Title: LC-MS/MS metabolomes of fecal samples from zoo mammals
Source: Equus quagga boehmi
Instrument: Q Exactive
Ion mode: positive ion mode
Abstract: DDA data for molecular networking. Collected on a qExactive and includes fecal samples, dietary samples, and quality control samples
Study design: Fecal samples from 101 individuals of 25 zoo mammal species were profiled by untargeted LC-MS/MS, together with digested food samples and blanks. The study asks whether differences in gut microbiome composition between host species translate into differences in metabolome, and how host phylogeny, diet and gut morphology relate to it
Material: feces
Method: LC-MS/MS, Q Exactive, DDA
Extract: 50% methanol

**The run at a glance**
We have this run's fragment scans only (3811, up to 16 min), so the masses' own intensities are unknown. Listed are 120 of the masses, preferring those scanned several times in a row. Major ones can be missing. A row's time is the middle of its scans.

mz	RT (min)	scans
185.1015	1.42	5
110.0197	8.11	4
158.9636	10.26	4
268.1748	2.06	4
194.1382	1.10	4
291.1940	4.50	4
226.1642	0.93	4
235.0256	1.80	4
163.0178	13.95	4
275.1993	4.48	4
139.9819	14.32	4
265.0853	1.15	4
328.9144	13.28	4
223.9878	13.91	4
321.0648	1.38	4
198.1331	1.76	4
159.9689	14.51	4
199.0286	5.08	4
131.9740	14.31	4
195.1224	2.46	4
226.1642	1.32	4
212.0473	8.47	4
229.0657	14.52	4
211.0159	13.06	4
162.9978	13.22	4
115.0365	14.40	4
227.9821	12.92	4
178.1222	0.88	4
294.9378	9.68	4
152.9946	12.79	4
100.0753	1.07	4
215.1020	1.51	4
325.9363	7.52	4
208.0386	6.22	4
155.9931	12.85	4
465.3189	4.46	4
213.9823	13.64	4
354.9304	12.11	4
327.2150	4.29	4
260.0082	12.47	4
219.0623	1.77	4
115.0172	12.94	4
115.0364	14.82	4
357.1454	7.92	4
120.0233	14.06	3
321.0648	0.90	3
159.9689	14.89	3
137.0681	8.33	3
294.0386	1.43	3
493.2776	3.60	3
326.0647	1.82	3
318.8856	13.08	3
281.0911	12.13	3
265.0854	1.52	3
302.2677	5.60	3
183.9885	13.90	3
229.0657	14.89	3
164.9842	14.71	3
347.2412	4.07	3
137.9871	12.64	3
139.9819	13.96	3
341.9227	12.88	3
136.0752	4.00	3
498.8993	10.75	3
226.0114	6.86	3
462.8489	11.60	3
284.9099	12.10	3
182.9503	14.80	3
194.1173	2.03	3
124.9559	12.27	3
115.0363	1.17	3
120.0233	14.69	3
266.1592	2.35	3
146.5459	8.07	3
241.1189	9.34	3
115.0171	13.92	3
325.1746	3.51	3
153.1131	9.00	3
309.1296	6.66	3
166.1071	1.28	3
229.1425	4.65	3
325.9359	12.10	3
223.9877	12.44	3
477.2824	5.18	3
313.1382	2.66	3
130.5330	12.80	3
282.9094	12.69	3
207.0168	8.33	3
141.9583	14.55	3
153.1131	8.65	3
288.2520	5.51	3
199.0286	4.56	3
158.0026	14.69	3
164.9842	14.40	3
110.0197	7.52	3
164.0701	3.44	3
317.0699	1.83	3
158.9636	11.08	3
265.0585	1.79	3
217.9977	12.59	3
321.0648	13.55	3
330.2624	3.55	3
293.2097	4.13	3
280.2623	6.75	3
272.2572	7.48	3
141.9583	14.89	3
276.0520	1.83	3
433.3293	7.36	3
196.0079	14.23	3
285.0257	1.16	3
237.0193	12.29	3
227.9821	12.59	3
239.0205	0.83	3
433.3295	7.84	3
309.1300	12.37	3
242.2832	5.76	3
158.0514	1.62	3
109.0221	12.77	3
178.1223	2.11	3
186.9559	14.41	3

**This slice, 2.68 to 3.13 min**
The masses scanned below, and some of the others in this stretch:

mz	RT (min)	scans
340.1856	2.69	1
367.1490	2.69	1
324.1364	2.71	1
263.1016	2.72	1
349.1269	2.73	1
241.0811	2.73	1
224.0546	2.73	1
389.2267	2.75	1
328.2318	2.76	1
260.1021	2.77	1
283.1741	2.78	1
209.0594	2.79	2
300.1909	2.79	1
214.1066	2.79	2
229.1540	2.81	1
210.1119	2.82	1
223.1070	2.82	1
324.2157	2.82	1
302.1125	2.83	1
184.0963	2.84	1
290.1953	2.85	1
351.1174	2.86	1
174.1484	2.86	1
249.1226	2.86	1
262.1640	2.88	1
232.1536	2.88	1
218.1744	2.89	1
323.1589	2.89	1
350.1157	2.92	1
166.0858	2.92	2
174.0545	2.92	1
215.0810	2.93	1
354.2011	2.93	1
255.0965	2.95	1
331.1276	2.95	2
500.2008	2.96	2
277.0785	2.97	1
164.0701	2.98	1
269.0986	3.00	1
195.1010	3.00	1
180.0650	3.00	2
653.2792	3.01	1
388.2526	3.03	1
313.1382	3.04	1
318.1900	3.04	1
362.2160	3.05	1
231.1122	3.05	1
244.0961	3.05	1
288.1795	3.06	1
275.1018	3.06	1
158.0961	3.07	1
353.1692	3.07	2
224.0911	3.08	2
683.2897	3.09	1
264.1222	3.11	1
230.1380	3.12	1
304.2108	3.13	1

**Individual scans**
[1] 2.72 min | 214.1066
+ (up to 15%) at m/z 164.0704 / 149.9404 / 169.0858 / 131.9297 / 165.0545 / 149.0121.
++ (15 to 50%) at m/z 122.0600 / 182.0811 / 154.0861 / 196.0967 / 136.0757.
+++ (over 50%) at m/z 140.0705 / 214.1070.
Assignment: Composition C10H16NO4+; not identified further.
Peak formulas, by exact mass:
- 122.0600 = C7H8NO+ (C3H8O3 lost)
- 136.0757 = C8H10NO+ (C2H6O3 lost)
- 140.0705 = C7H10NO2+ (C3H6O2 lost)
- 154.0861 = C8H12NO2+ (C2H4O2 lost)
- 164.0704 = C9H10NO2+
- 165.0545 = C9H9O3+
- 169.0858 = C9H13O3+ (CH3NO lost)
- 182.0811 = C9H12NO3+ (CH4O lost)
- 196.0967 = C10H14NO3+ (H2O lost)
- 214.1070 = precursor

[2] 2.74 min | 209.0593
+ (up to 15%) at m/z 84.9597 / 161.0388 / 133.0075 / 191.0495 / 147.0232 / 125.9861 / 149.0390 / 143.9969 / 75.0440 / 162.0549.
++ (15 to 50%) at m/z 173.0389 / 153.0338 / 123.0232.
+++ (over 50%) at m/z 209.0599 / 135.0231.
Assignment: Level 4: C14H9O2+.

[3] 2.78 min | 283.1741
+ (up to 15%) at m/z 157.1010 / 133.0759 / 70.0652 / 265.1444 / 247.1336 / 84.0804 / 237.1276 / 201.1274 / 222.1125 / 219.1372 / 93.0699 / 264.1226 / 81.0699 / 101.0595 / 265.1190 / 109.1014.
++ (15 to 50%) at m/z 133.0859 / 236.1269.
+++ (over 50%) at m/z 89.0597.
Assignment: [M+H]+ of C12H26O7; best candidate, uncertain: Hexaethylene glycol, OCCOCCOCCOCCOCCOCCO. Likely class: Organooxygen compounds.
Structure candidates for C12H26O7 [M+H]+, most likely first:
- Hexaethylene glycol, OCCOCCOCCOCCOCCOCCO: 0.61
- none of these: 0.39
Peak formulas, by exact mass:
- 89.0597 = C4H9O2+
- 133.0859 = C6H13O3+

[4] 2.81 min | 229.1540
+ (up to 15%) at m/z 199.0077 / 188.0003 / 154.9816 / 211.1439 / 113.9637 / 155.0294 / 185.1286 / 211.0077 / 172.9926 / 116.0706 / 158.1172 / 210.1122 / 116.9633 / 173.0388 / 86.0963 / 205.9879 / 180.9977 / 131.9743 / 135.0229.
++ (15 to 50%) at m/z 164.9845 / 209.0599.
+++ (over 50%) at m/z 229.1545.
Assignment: Composition C11H21N2O3+; not identified further. This scan alone may not settle the call.

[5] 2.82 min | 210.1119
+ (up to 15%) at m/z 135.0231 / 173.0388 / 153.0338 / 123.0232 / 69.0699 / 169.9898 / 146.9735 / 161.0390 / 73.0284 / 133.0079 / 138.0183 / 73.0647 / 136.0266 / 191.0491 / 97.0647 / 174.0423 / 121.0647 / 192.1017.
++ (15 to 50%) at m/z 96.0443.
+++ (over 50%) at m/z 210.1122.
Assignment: Tentative composition C11H16NO3+. Another ion of the same compound would help confirm this.

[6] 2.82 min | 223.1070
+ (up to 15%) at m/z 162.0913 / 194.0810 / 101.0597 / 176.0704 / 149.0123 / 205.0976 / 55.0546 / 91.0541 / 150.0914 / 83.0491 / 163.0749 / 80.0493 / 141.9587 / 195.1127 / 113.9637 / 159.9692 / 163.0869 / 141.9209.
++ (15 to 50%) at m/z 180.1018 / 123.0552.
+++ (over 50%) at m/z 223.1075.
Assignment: Likely 5-(3-carbamoylpyridin-1-ium-1-yl)pentanoic acid, NC(=O)c1ccc[n+](CCCCC(=O)O)c1 (C11H15N2O3, [M]+).
Structure candidates for C11H15N2O3 [M]+, most likely first:
- 5-(3-carbamoylpyridin-1-ium-1-yl)pentanoic acid, NC(=O)c1ccc[n+](CCCCC(=O)O)c1: 0.72
- none of these: 0.28
Peak formulas, by exact mass:
- 55.0546 = C4H7+
- 80.0493 = C5H6N+
- 83.0491 = C5H7O+
- 91.0541 = C7H7+
- 101.0597 = C5H9O2+
- 123.0552 = C6H7N2O+
- 150.0914 = C9H12NO+ (C2H3NO2 lost)
- 162.0913 = C10H12NO+ (CH3NO2 lost)
- 163.0749 = C10H11O2+ (CH4N2O lost)
- 176.0704 = C10H10NO2+ (CH5NO lost)
- 180.1018 = C10H14NO2+ (HNCO lost)
- 194.0810 = C10H12NO3+ (CH3N lost)
- 205.0976 = C11H13N2O2+ (H2O lost)
- 223.1075 = precursor

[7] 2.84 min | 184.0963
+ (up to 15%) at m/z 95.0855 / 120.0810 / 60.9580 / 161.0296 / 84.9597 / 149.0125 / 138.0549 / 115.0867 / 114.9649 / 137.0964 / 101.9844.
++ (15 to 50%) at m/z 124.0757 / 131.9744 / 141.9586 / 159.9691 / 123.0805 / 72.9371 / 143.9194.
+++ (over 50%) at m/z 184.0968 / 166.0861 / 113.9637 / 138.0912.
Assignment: Ion C9H14NO3+, likely [M+H]+ of C9H13NO3; structure open.

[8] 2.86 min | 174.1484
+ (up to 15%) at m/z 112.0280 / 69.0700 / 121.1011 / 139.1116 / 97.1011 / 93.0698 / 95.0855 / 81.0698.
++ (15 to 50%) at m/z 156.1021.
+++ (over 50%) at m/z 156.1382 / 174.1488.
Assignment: [M+H]+ of C9H19NO2; best candidate, uncertain: 9-aminononanoic acid, NCCCCCCCCC(=O)O.
Structure candidates for C9H19NO2 [M+H]+, most likely first:
- 9-aminononanoic acid, NCCCCCCCCC(=O)O: 0.67
- none of these: 0.33
Peak formulas, by exact mass:
- 69.0700 = C5H9+
- 97.1011 = C7H13+ (C2H7NO2 lost)
- 121.1011 = C9H13+ (2 H2O + NH3 lost)
- 139.1116 = C9H15O+ (H2O + NH3 lost)
- 156.1382 = C9H18NO+ (H2O lost)
- 174.1488 = precursor

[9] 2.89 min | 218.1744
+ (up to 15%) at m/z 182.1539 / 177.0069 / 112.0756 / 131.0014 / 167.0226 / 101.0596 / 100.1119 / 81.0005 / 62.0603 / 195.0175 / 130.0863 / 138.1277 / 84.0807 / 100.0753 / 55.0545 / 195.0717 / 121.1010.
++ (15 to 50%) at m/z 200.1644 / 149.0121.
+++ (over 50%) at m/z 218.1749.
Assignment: [M+H]+ of C11H23NO3; best candidate, uncertain: 9-(2-hydroxyethylamino)nonanoic acid, O=C(O)CCCCCCCCNCCO.
Structure candidates for C11H23NO3 [M+H]+, most likely first:
- 9-(2-hydroxyethylamino)nonanoic acid, O=C(O)CCCCCCCCNCCO: 0.50
- 8-(3-hydroxypropylamino)octanoic acid, O=C(O)CCCCCCCNCCCO: 0.03
- 11-(hydroxyamino)undecanoic acid, O=C(O)CCCCCCCCCCNO: 0.03
- none of these: 0.44
Peak formulas, by exact mass:
- 62.0603 = C2H8NO+
- 84.0807 = C5H10N+
- 100.1119 = C6H14N+
- 101.0596 = C5H9O2+
- 112.0756 = C6H10NO+
- 130.0863 = C6H12NO2+ (C5H12O lost)
- 138.1277 = C9H16N+
- 182.1539 = C11H20NO+ (2 H2O lost)
- 200.1644 = C11H22NO2+ (H2O lost)
- 218.1749 = precursor

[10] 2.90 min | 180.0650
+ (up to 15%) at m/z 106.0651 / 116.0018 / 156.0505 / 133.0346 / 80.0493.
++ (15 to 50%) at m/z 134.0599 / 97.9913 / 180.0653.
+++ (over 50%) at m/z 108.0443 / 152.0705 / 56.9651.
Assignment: Composition C9H10NO3+; not identified further.
Peak formulas, by exact mass:
- 106.0651 = C7H8N+ (C2H2O3 lost)
- 108.0443 = C6H6NO+ (C3H4O2 lost)
- 134.0599 = C8H8NO+ (CH2O2 lost)
- 152.0705 = C8H10NO2+ (CO lost)
- 180.0653 = precursor

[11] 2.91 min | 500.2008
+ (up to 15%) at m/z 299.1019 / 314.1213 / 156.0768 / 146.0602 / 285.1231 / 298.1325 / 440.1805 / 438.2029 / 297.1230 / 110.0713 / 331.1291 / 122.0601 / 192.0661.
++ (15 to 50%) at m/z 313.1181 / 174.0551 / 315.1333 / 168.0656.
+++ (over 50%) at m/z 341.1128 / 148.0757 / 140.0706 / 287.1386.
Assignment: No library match. Tentative formulas, best first: C25H30N3O8+, score 0.74. The first would be C25H29N3O8 as [M+H]+. Under C25H30N3O8+: fragments: 440.1805 C23H26N3O6+, 438.2029 C24H28N3O5+, 341.1128 C18H17N2O5+, 331.1291 C17H19N2O5+, 315.1333 C17H19N2O4+, 313.1181 C17H17N2O4+, 299.1019 C16H15N2O4+, 297.1230 C17H17N2O3+, 287.1386 C16H19N2O3+, 285.1231 C16H17N2O3+, 192.0661 C10H10NO3+, 174.0551 C10H8NO2+, 168.0656 C8H10NO3+, 156.0768 C6H10N3O2+, 148.0757 C9H10NO+, 146.0602 C9H8NO+, 140.0706 C7H10NO2+, 122.0601 C7H8NO+, 110.0713 C5H8N3+.

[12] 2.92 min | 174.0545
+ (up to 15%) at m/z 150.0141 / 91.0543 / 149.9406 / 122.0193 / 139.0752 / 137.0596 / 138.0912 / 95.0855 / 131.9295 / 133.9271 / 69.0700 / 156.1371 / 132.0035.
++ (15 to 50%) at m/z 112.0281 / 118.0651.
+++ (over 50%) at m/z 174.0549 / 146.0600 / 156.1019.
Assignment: Tentative composition C10H8NO2+.

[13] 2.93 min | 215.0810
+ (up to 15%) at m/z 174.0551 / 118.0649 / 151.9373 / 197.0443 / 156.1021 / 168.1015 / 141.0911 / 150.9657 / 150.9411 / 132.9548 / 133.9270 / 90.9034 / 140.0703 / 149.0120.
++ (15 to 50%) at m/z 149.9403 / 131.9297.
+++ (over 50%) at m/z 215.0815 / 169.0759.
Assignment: Tentative composition C12H11N2O2+.
Structure candidates for C12H10N2O2 [M+H]+, most likely first:
- 4,9-dihydro-3H-pyrido[3,4-b]indole-3-carboxylic acid, O=C(O)C1Cc2c([nH]c3ccccc23)C=N1: 0.36
- none of these: 0.64
Peak formulas, by exact mass:
- 118.0649 = C8H8N+ (C4H3NO2 lost)
- 169.0759 = C11H9N2+ (CH2O2 lost)
- 174.0551 = C10H8NO2+ (C2H3N lost)
- 215.0815 = precursor

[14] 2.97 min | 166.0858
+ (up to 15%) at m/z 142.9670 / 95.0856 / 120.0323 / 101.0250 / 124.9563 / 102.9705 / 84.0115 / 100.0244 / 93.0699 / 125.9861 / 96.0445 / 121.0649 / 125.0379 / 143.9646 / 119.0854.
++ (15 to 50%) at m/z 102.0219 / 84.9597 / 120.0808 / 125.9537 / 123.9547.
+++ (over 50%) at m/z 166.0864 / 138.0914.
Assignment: Elutes with scan 7, and the two masses fit one molecule, C9H13NO3, as [M+H]+ there and [M+H-H2O]+ here. The ion is then C9H12NO2+.

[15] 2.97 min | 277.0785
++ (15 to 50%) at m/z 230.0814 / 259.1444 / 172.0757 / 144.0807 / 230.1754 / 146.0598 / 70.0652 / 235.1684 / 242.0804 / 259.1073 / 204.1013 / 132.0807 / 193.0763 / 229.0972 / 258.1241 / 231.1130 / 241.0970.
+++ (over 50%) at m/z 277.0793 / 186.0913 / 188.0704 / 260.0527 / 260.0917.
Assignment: Composition C11H14N2NaO5+; not identified further. Another ion of the same compound would help confirm this. Much of the strong signal is not assigned to this ion.

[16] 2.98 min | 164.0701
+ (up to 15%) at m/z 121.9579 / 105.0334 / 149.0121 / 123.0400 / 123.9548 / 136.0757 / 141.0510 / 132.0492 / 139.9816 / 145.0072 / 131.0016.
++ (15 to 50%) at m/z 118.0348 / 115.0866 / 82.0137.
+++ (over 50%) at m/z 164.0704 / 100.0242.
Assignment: Tentative composition C9H10NO2+. This spectrum alone may not be enough to confirm it. Much of the strong signal is not assigned to this ion.

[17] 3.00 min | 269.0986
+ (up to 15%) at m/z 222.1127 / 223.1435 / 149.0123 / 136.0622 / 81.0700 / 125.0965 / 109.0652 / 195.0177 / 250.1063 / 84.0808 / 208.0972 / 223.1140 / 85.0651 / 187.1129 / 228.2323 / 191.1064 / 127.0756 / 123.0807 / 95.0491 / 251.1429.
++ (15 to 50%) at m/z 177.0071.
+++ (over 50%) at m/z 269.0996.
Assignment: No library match. Formula: undetermined. Small ions: 127.0756 C7H11O2+, 125.0965 C8H13O+, 123.0807 C8H11O+, 109.0652 C7H9O+, 95.0491 C6H7O+, 85.0651 C5H9O+, 81.0700 C6H9+.

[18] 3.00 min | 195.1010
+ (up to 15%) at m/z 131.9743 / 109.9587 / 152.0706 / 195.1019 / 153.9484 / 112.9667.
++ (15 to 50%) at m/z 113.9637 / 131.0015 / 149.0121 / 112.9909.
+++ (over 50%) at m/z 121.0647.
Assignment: Tentative composition C11H15O3+. Another ion of the same compound would help confirm this. Much of the strong signal is not assigned to this ion.

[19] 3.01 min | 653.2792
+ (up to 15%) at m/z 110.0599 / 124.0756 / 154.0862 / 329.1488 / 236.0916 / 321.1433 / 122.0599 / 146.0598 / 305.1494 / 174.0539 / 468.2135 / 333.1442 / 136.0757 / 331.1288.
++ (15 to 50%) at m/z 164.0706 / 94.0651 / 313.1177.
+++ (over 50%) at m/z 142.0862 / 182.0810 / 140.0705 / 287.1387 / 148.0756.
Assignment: Tentative composition C33H41N4O10+.
Peak formulas, by exact mass:
- 94.0651 = C6H8N+
- 110.0599 = C6H8NO+
- 122.0599 = C7H8NO+
- 124.0756 = C7H10NO+
- 136.0757 = C8H10NO+
- 140.0705 = C7H10NO2+
- 142.0862 = C7H12NO2+
- 146.0598 = C9H8NO+
- 148.0756 = C9H10NO+
- 154.0862 = C8H12NO2+
- 164.0706 = C9H10NO2+
- 182.0810 = C9H12NO3+
- 236.0916 = C12H14NO4+
- 287.1387 = C16H19N2O3+
- 305.1494 = C16H21N2O4+
- 313.1177 = C17H17N2O4+
- 321.1433 = C16H21N2O5+
- 329.1488 = C18H21N2O4+
- 331.1288 = C17H19N2O5+
- 333.1442 = C17H21N2O5+
- 468.2135 = C25H30N3O6+

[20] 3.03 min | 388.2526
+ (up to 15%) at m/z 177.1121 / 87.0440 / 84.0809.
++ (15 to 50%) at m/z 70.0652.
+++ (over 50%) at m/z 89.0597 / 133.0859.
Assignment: Likely Octaethylene glycol, OCCOCCOCCOCCOCCOCCOCCOCCO (C16H34O9, [M+NH4]+). Likely class: Organooxygen compounds.
Structure candidates for C16H34O9 [M+NH4]+, most likely first:
- Octaethylene glycol, OCCOCCOCCOCCOCCOCCOCCOCCO: 0.90
- none of these: 0.10
Peak formulas, by exact mass:
- 89.0597 = C4H9O2+
- 133.0859 = C6H13O3+
- 177.1121 = C8H17O4+

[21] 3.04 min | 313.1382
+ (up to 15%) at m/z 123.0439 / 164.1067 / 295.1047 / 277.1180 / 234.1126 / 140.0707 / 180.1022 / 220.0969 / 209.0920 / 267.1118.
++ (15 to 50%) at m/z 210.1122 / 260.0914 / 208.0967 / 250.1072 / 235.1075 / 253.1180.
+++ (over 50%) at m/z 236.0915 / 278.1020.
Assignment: Tentative composition C14H21N2O6+.
Peak formulas, by exact mass:
- 123.0439 = C7H7O2+
- 140.0707 = C7H10NO2+
- 164.1067 = C10H14NO+
- 208.0967 = C11H14NO3+
- 210.1122 = C11H16NO3+
- 234.1126 = C13H16NO3+ (CH5NO3 lost)
- 235.1075 = C12H15N2O3+ (C2H6O3 lost)
- 236.0915 = C12H14NO4+ (C2H7NO2 lost)
- 250.1072 = C13H16NO4+ (CH5NO2 lost)
- 253.1180 = C12H17N2O4+ (C2H4O2 lost)
- 260.0914 = C14H14NO4+ (2 H2O + NH3 lost)
- 277.1180 = C14H17N2O4+ (2 H2O lost)
- 278.1020 = C14H16NO5+ (H2O + NH3 lost)

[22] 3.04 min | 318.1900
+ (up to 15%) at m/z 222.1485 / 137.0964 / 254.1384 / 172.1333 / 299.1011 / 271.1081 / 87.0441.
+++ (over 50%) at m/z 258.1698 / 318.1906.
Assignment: Ion C15H28NO6+, likely [M+H]+ of C15H27NO6; structure open. Likely class: Carboxylic acids and derivatives.
Peak formulas, by exact mass:
- 137.0964 = C9H13O+
- 172.1333 = C9H18NO2+
- 222.1485 = C13H20NO2+
- 254.1384 = C13H20NO4+
- 258.1698 = C13H24NO4+ (C2H4O2 lost)
- 318.1906 = precursor

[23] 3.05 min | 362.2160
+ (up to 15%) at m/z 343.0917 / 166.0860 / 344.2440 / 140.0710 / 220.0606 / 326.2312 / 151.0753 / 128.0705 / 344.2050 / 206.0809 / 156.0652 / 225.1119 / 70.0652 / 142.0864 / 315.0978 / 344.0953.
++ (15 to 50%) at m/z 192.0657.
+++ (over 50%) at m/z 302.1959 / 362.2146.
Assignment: Tentative composition C17H32NO7+. This scan alone may not settle the call.
Peak formulas, by exact mass:
- 128.0705 = C6H10NO2+
- 140.0710 = C7H10NO2+
- 151.0753 = C9H11O2+
- 156.0652 = C7H10NO3+
- 166.0860 = C9H12NO2+
- 192.0657 = C10H10NO3+
- 302.1959 = C15H28NO5+ (C2H4O2 lost)
- 362.2146 = precursor

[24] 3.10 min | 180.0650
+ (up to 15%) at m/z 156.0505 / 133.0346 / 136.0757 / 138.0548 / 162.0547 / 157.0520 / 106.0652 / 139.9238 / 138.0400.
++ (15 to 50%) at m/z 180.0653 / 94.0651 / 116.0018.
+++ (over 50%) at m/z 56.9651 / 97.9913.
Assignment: Composition C9H10NO3+; not identified further. Much of the strong signal is not assigned to this ion.

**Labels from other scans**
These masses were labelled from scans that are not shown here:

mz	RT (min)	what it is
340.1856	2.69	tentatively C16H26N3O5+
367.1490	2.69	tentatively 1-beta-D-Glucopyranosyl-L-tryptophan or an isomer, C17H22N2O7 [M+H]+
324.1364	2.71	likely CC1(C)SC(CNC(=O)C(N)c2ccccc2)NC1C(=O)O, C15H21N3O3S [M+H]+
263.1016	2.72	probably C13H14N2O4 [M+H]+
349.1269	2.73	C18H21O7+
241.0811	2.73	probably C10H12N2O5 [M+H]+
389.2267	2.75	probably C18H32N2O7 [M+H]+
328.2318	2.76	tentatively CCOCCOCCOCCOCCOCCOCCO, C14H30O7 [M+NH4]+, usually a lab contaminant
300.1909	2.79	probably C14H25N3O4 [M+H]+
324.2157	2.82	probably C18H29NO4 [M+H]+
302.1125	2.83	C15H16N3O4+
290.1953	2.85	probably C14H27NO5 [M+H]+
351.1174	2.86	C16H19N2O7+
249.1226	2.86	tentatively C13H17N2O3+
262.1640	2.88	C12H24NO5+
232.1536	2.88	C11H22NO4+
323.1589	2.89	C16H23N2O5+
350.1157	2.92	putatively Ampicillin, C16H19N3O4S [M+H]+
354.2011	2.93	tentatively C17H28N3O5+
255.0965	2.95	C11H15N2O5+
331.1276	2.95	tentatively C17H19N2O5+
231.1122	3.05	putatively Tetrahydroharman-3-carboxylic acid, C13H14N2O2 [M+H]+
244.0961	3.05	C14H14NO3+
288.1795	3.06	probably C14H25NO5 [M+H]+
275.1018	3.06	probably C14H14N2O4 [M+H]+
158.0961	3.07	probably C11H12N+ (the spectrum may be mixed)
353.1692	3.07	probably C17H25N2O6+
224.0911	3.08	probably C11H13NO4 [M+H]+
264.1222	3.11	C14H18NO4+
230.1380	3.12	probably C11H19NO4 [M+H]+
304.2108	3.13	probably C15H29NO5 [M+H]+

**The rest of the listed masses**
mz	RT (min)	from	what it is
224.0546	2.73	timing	probably [M+H-NH3]+ of the molecule that gives 241.0811 (C10H12N2O5)
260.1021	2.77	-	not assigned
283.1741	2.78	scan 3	tentatively Hexaethylene glycol, C12H26O7 [M+H]+, usually a lab contaminant
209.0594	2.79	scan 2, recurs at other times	C14H9O2+ (perhaps background, or a peak's tail)
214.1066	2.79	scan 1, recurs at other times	C10H16NO4+ (perhaps background, or a peak's tail)
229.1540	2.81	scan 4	probably C11H21N2O3+
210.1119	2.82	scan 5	tentatively C11H16NO3+
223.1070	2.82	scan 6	likely 5-(3-carbamoylpyridin-1-ium-1-yl)pentanoic acid, C11H15N2O3 [M]+
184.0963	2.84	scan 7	probably C9H13NO3 [M+H]+
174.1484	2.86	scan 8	tentatively 9-aminononanoic acid, C9H19NO2 [M+H]+
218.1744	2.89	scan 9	tentatively 9-(2-hydroxyethylamino)nonanoic acid, C11H23NO3 [M+H]+
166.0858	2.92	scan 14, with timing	probably [M+H-H2O]+ of the molecule that gives 184.0963 (C9H13NO3)
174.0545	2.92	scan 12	tentatively C10H8NO2+
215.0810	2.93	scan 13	tentatively C12H11N2O2+
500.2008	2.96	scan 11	not assigned
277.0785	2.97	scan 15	probably C11H14N2NaO5+ (the spectrum may be mixed)
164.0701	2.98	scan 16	tentatively C9H10NO2+ (the spectrum may be mixed)
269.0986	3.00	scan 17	not assigned
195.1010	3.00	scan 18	tentatively C11H15O3+ (the spectrum may be mixed)
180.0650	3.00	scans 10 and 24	C9H10NO3+
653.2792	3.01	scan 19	tentatively C33H41N4O10+
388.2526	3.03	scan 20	likely Octaethylene glycol, C16H34O9 [M+NH4]+, usually a lab contaminant
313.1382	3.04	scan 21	tentatively C14H21N2O6+
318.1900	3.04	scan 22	probably C15H27NO6 [M+H]+
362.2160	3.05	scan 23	tentatively C17H32NO7+
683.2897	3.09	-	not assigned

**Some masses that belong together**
- At 2.73 min, 2 masses probably come from one molecule, C10H12N2O5: 241.0811 [M+H]+ and 224.0546 [M+H-NH3]+.
- At 2.84 min, 2 masses probably come from one molecule, C9H13NO3: 184.0963 [M+H]+ and 166.0858 [M+H-H2O]+.